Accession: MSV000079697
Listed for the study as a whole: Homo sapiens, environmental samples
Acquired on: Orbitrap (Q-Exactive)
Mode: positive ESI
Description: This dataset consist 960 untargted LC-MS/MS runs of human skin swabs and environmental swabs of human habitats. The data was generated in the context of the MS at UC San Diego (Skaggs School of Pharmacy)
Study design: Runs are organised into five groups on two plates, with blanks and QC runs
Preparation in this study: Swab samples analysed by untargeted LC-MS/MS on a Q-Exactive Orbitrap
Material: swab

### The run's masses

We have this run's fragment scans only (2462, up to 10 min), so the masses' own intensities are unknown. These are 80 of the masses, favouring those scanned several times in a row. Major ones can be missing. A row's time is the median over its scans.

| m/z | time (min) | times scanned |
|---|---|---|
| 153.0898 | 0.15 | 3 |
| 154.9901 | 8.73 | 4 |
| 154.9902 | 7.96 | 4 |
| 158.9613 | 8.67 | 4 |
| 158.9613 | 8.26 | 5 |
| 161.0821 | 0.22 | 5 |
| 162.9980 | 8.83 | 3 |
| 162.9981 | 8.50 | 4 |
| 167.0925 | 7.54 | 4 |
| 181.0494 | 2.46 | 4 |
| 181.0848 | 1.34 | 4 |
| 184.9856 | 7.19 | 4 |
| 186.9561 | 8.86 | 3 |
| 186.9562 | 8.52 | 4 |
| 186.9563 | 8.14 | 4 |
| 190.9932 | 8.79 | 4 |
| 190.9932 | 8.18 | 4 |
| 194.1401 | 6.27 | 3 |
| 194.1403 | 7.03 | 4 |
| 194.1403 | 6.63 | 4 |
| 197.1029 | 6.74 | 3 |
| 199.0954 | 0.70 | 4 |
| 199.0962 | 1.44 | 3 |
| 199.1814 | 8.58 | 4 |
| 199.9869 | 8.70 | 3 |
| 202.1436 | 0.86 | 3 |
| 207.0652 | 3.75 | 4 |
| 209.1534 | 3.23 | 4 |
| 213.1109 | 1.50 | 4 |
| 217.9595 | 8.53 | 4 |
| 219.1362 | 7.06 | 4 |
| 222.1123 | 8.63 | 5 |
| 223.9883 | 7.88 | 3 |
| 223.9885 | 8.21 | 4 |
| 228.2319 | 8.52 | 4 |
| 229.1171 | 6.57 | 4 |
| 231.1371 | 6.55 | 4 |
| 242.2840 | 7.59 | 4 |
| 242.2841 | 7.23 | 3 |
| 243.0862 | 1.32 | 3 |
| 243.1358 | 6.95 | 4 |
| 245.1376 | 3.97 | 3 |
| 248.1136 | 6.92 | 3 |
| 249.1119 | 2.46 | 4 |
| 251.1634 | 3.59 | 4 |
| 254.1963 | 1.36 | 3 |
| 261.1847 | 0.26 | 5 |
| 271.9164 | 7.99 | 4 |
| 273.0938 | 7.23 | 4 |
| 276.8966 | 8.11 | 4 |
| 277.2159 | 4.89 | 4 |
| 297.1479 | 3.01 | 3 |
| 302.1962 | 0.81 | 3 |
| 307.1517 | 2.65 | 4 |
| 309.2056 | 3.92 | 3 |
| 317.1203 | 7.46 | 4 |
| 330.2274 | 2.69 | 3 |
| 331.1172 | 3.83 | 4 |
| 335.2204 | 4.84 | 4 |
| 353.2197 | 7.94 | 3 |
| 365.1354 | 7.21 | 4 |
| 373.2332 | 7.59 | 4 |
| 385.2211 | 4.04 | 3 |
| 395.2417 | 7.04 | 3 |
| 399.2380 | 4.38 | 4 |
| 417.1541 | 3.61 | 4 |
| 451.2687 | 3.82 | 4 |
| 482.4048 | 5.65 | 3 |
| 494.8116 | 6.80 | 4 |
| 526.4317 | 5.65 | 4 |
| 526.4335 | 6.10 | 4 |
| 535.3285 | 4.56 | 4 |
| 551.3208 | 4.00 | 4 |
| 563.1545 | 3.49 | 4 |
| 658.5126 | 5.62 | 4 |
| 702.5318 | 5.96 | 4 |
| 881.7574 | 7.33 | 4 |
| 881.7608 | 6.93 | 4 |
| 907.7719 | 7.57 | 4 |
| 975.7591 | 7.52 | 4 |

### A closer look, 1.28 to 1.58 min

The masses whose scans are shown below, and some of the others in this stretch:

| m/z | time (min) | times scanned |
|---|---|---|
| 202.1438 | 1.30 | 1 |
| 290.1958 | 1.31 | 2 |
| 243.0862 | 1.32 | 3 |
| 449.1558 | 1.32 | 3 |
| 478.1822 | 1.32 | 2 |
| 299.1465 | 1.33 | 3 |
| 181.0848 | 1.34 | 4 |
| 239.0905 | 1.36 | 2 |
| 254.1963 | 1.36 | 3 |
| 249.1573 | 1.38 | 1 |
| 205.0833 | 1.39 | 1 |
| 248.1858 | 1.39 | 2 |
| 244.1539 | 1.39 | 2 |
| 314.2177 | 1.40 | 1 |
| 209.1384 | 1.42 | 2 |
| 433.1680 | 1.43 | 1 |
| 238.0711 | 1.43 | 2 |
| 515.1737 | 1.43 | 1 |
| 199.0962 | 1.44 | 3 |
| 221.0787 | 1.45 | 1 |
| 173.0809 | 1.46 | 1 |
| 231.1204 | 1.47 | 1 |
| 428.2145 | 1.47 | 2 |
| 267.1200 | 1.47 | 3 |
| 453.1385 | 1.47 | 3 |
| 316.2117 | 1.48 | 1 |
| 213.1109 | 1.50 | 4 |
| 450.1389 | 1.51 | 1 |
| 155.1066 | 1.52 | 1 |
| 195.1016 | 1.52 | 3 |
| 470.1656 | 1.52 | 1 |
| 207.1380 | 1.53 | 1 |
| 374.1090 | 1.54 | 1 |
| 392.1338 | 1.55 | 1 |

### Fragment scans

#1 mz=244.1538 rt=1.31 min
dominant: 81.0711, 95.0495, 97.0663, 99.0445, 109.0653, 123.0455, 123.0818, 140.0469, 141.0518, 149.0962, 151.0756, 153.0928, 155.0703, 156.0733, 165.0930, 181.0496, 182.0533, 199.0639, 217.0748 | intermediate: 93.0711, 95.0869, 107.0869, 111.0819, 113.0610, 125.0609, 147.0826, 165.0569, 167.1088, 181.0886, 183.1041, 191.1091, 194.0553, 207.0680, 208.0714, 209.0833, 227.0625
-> Likely formula C12H18O4 ([M+NH4]+, ion C12H22NO4+).

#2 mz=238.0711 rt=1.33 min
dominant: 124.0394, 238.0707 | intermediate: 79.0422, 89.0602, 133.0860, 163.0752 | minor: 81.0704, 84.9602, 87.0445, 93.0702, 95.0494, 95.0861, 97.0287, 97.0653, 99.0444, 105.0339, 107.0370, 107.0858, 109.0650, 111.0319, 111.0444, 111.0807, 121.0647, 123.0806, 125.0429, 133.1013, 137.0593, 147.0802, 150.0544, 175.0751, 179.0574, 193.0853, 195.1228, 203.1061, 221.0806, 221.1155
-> Best ion formula, uncertain: C11H12NO5+. Confidence 0.86.
Peaks:
238.0707: precursor
163.0752: C10H11O2+ (CHNO3 lost)
124.0394: C6H6NO2+
105.0339: C7H5O+
95.0494: C6H7O+
79.0422: C5H5N+•

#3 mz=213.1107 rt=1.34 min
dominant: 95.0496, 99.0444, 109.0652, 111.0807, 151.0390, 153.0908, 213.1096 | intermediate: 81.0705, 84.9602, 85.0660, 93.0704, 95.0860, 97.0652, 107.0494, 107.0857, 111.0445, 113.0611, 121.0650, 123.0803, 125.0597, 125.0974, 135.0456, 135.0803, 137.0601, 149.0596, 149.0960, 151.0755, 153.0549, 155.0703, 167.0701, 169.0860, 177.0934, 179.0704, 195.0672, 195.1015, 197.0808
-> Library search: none. Formula: undetermined. Neutral losses: H2O to 195.1015, C2H6O to 167.0701, C2H4O2 to 153.0908, CH2O2 + H2O to 149.0960. Low-mass fragments fit 155.0703 C8H11O3+, 153.0549 C8H9O3+, 149.0960 C10H13O+, 137.0601 C8H9O2+, 125.0597 C7H9O2+, 121.0650 C8H9O+, 111.0807 C7H11O+, 111.0445 C6H7O2+, 109.0652 C7H9O+, 107.0857 C8H11+, 107.0494 C7H7O+, 99.0444 C5H7O2+, 97.0652 C6H9O+, 95.0860 C7H11+, 95.0496 C6H7O+, 93.0704 C7H9+.

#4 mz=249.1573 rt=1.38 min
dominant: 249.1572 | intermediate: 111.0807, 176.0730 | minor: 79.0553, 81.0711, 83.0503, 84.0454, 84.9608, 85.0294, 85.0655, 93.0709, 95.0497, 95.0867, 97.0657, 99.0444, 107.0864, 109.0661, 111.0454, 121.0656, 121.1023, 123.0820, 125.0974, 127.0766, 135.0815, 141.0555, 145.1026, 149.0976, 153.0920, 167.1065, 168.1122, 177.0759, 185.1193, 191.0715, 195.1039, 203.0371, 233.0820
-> Composition C12H22N2NaO2+; not identified further. Another ion of the same compound would help confirm this.

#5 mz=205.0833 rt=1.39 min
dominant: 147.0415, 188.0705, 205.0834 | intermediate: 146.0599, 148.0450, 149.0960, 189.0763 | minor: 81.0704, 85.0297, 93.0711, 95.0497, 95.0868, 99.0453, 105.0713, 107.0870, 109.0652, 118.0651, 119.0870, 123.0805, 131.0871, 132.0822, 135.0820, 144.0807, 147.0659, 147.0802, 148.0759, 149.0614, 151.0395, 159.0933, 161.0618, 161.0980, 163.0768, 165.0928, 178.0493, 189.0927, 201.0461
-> Best ion formula, uncertain: C10H14NaO3+. Confidence 0.58.
Peaks:
205.0834: precursor
147.0802: C10H11O+
147.0415: C7H8NaO2+ (C3H6O lost)
95.0497: C6H7O+
81.0704: C6H9+

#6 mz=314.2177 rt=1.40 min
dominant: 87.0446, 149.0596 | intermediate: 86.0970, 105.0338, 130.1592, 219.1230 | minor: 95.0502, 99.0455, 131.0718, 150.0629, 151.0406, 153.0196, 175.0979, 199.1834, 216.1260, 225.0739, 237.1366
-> Best ion formula, uncertain: C13H32NO7+. This spectrum alone may not be enough to confirm it. Confidence 0.58.
Ranked candidates for C13H28O7 [M+NH4]+:
hexaethylene glycol monomethyl ether, COCCOCCOCCOCCOCCOCCO, p=0.18
OCCCOCCOCCOCCOCCOCCO, p=0.04
something else, p=0.78
Peaks:
219.1230: C10H19O5+
149.0596: C9H9O2+
105.0338: C7H5O+
95.0502: C6H7O+
87.0446: C4H7O2+

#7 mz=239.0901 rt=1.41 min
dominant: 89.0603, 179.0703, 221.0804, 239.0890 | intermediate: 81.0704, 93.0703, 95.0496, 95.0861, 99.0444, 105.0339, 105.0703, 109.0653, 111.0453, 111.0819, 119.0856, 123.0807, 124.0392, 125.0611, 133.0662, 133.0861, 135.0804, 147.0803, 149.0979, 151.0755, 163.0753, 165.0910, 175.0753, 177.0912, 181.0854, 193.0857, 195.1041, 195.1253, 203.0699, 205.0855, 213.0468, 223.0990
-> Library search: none. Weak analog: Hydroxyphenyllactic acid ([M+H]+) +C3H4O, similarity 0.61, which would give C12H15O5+. Formula candidates: C6H16N4O4P+, score 0.70. The first would be C6H15N4O4P as [M+H]+. Neutral losses: H2O to 221.0804, CH2O2 to 193.0857, C2H4O2 to 179.0703, CH2O2 + H2O to 175.0753. Low-mass fragments fit 133.0861 C6H13O3+, 99.0444 C5H7O2+, 95.0496 C6H7O+, 89.0603 C4H9O2+, 81.0704 C6H9+. Often a marker: 133.0861 (polyethylene glycol unit), 89.0603 (polyethylene glycol unit); isomers are possible.

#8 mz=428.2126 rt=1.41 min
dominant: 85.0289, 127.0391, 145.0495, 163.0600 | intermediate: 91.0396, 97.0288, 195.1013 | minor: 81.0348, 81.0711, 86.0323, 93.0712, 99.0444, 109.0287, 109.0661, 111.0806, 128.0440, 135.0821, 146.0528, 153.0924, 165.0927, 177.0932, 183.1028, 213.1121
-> Likely formula C17H30O11 ([M+NH4]+, ion C17H34NO11+). Confidence 0.97. Class: Fatty Acyls.
Ranked candidates for C17H30O11 [M+NH4]+:
CC(C)=CCOC1OC(COC2OC(CO)C(O)C(O)C2O)C(O)C(O)C1O, p=0.35
Lentztrehalose B, CC(C)=CCOC1C(CO)OC(OC2OC(CO)C(O)C(O)C2O)C(O)C1O, p=0.03
something else, p=0.62
Peaks:
213.1121: C11H17O4+
195.1013: C11H15O3+
163.0600: C6H11O5+
145.0495: C6H9O4+
127.0391: C6H7O3+
111.0806: C7H11O+
109.0287: C6H5O2+
99.0444: C5H7O2+
97.0288: C5H5O2+
91.0396: C3H7O3+
85.0289: C4H5O2+

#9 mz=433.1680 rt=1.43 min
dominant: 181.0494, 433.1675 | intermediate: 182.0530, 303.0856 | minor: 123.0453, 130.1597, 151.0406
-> Likely formula C17H30O11 ([M+Na]+, ion C17H30NaO11+). Confidence 0.93. Class: Fatty Acyls. Another ion of the same compound would help confirm this.
Peaks:
433.1675: precursor
181.0494: C9H9O4+

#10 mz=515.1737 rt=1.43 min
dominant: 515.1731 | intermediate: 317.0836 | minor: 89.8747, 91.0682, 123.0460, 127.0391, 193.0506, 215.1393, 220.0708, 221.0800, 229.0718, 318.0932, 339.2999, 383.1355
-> Likely formula C21H32O13 ([M+Na]+, ion C21H32NaO13+). Confidence 0.83. Class: Organooxygen compounds.
Peaks:
515.1731: precursor
383.1355: C18H23O9+
317.0836: C11H18NaO9+
229.0718: C10H13O6+
220.0708: C10H13NaO4+•
193.0506: C10H9O4+

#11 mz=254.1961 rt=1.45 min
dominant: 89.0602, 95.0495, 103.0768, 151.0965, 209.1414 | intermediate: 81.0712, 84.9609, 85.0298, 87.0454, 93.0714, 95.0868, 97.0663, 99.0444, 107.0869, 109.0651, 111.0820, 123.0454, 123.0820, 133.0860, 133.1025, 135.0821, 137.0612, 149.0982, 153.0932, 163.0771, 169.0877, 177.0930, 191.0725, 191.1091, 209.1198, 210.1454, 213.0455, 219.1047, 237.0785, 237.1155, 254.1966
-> Best ion formula, uncertain: C11H28NO5+.

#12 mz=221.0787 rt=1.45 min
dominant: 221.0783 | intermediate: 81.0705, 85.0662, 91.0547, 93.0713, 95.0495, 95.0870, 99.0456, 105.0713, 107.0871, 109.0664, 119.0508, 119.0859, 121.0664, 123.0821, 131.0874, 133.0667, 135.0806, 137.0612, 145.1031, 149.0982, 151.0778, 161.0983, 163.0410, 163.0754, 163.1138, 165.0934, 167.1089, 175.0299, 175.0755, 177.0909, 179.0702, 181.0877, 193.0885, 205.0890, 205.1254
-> Likely formula C10H14O4 ([M+Na]+, ion C10H14NaO4+).

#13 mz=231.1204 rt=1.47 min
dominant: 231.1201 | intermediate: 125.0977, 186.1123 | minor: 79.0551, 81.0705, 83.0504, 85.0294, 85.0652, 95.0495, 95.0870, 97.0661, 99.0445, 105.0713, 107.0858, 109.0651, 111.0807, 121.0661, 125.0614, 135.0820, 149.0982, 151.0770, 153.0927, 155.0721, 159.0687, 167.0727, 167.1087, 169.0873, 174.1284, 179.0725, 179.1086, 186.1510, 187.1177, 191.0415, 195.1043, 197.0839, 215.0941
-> Composition C9H20NaO5+; not identified further. Another ion of the same compound would help confirm this.

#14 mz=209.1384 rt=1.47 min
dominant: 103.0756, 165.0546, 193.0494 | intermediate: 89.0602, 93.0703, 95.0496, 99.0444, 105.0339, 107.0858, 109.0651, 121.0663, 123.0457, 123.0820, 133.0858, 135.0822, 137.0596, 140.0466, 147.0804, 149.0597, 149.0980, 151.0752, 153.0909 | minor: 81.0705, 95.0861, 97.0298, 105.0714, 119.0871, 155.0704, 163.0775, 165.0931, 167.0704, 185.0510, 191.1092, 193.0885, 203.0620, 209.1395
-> Best ion formula, uncertain: C9H21O5+. Some main peaks are unassigned, so the spectrum may be mixed.

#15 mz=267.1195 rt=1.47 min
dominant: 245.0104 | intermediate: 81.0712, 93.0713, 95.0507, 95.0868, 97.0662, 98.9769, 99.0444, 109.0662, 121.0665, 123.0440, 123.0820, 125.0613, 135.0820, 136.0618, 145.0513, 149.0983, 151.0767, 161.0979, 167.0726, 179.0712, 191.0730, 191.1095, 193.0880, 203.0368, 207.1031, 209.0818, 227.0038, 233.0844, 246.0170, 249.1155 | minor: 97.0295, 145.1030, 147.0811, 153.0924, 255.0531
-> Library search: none. Formula: undetermined. Low-mass fragments fit 145.0513 C7H5N4+, 136.0618 C5H6N5+, 99.0444 C5H7O2+. Often a marker: 136.0618 (protonated adenine); isomers are possible.

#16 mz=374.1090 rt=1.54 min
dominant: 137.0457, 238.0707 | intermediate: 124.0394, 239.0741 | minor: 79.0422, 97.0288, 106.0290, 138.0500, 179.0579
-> Likely formula C16H15N5O6 ([M+H]+, ion C16H16N5O6+). Confidence 0.92. Class: Purine nucleosides.
Ranked candidates for C16H15N5O6 [M+H]+:
O=C(OCC1OC(n2cnc3c(=O)[nH]cnc32)C(O)C1O)c1ccncc1 (in silico), p=0.17
something else, p=0.83
Peaks:
238.0707: C11H12NO5+
137.0457: C5H5N4O+
124.0394: C6H6NO2+
97.0288: C5H5O2+

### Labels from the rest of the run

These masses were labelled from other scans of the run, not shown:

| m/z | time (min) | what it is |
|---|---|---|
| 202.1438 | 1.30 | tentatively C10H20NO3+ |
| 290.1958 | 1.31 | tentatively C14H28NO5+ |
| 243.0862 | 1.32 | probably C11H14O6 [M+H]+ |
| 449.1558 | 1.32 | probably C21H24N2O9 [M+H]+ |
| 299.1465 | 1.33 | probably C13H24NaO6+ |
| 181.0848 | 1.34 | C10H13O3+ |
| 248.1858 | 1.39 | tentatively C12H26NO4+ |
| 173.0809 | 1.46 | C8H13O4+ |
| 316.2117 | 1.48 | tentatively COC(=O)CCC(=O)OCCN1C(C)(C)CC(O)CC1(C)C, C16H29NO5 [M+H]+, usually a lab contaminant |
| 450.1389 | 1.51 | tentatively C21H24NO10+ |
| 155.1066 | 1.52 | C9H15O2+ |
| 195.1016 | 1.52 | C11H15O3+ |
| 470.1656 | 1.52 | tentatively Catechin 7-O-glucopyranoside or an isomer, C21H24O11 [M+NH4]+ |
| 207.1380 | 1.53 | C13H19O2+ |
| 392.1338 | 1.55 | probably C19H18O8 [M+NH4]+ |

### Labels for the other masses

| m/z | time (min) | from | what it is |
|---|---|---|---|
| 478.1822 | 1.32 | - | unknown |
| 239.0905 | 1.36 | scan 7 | unknown |
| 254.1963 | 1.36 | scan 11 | tentatively C11H28NO5+ |
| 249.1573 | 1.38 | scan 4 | probably C12H22N2NaO2+ |
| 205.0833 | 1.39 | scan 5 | tentatively C10H14NaO3+ |
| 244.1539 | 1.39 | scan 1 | probably C12H18O4 [M+NH4]+ |
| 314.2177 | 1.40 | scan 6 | tentatively C13H32NO7+ |
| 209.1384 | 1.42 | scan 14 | tentatively C9H21O5+ (the spectrum may be mixed) |
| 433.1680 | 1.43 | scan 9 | probably C17H30O11 [M+Na]+ |
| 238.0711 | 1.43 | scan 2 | tentatively C11H12NO5+ |
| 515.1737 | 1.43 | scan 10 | probably C21H32O13 [M+Na]+ |
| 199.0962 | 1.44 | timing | probably [M+H]+ of the molecule that gives 221.0787 (C10H14O4) |
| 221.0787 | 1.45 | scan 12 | probably C10H14O4 [M+Na]+ |
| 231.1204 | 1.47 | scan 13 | probably C9H20NaO5+ |
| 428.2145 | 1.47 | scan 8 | probably C17H30O11 [M+NH4]+ |
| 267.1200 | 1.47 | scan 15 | unknown |
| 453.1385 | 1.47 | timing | probably [M+H]+ of the molecule that gives 470.1656 (tentatively Catechin 7-O-glucopyranoside or an isomer) |
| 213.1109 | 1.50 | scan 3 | unknown |
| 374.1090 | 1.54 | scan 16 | probably C16H15N5O6 [M+H]+ |

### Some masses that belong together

- At 1.45 min, 2 masses probably come from one molecule, C10H14O4: 221.0787 [M+Na]+ and 199.0962 [M+H]+.
- At 1.52 min, 2 masses probably come from one molecule, tentatively Catechin 7-O-glucopyranoside or an isomer (C21H24O11): 470.1656 [M+NH4]+ and 453.1385 [M+H]+.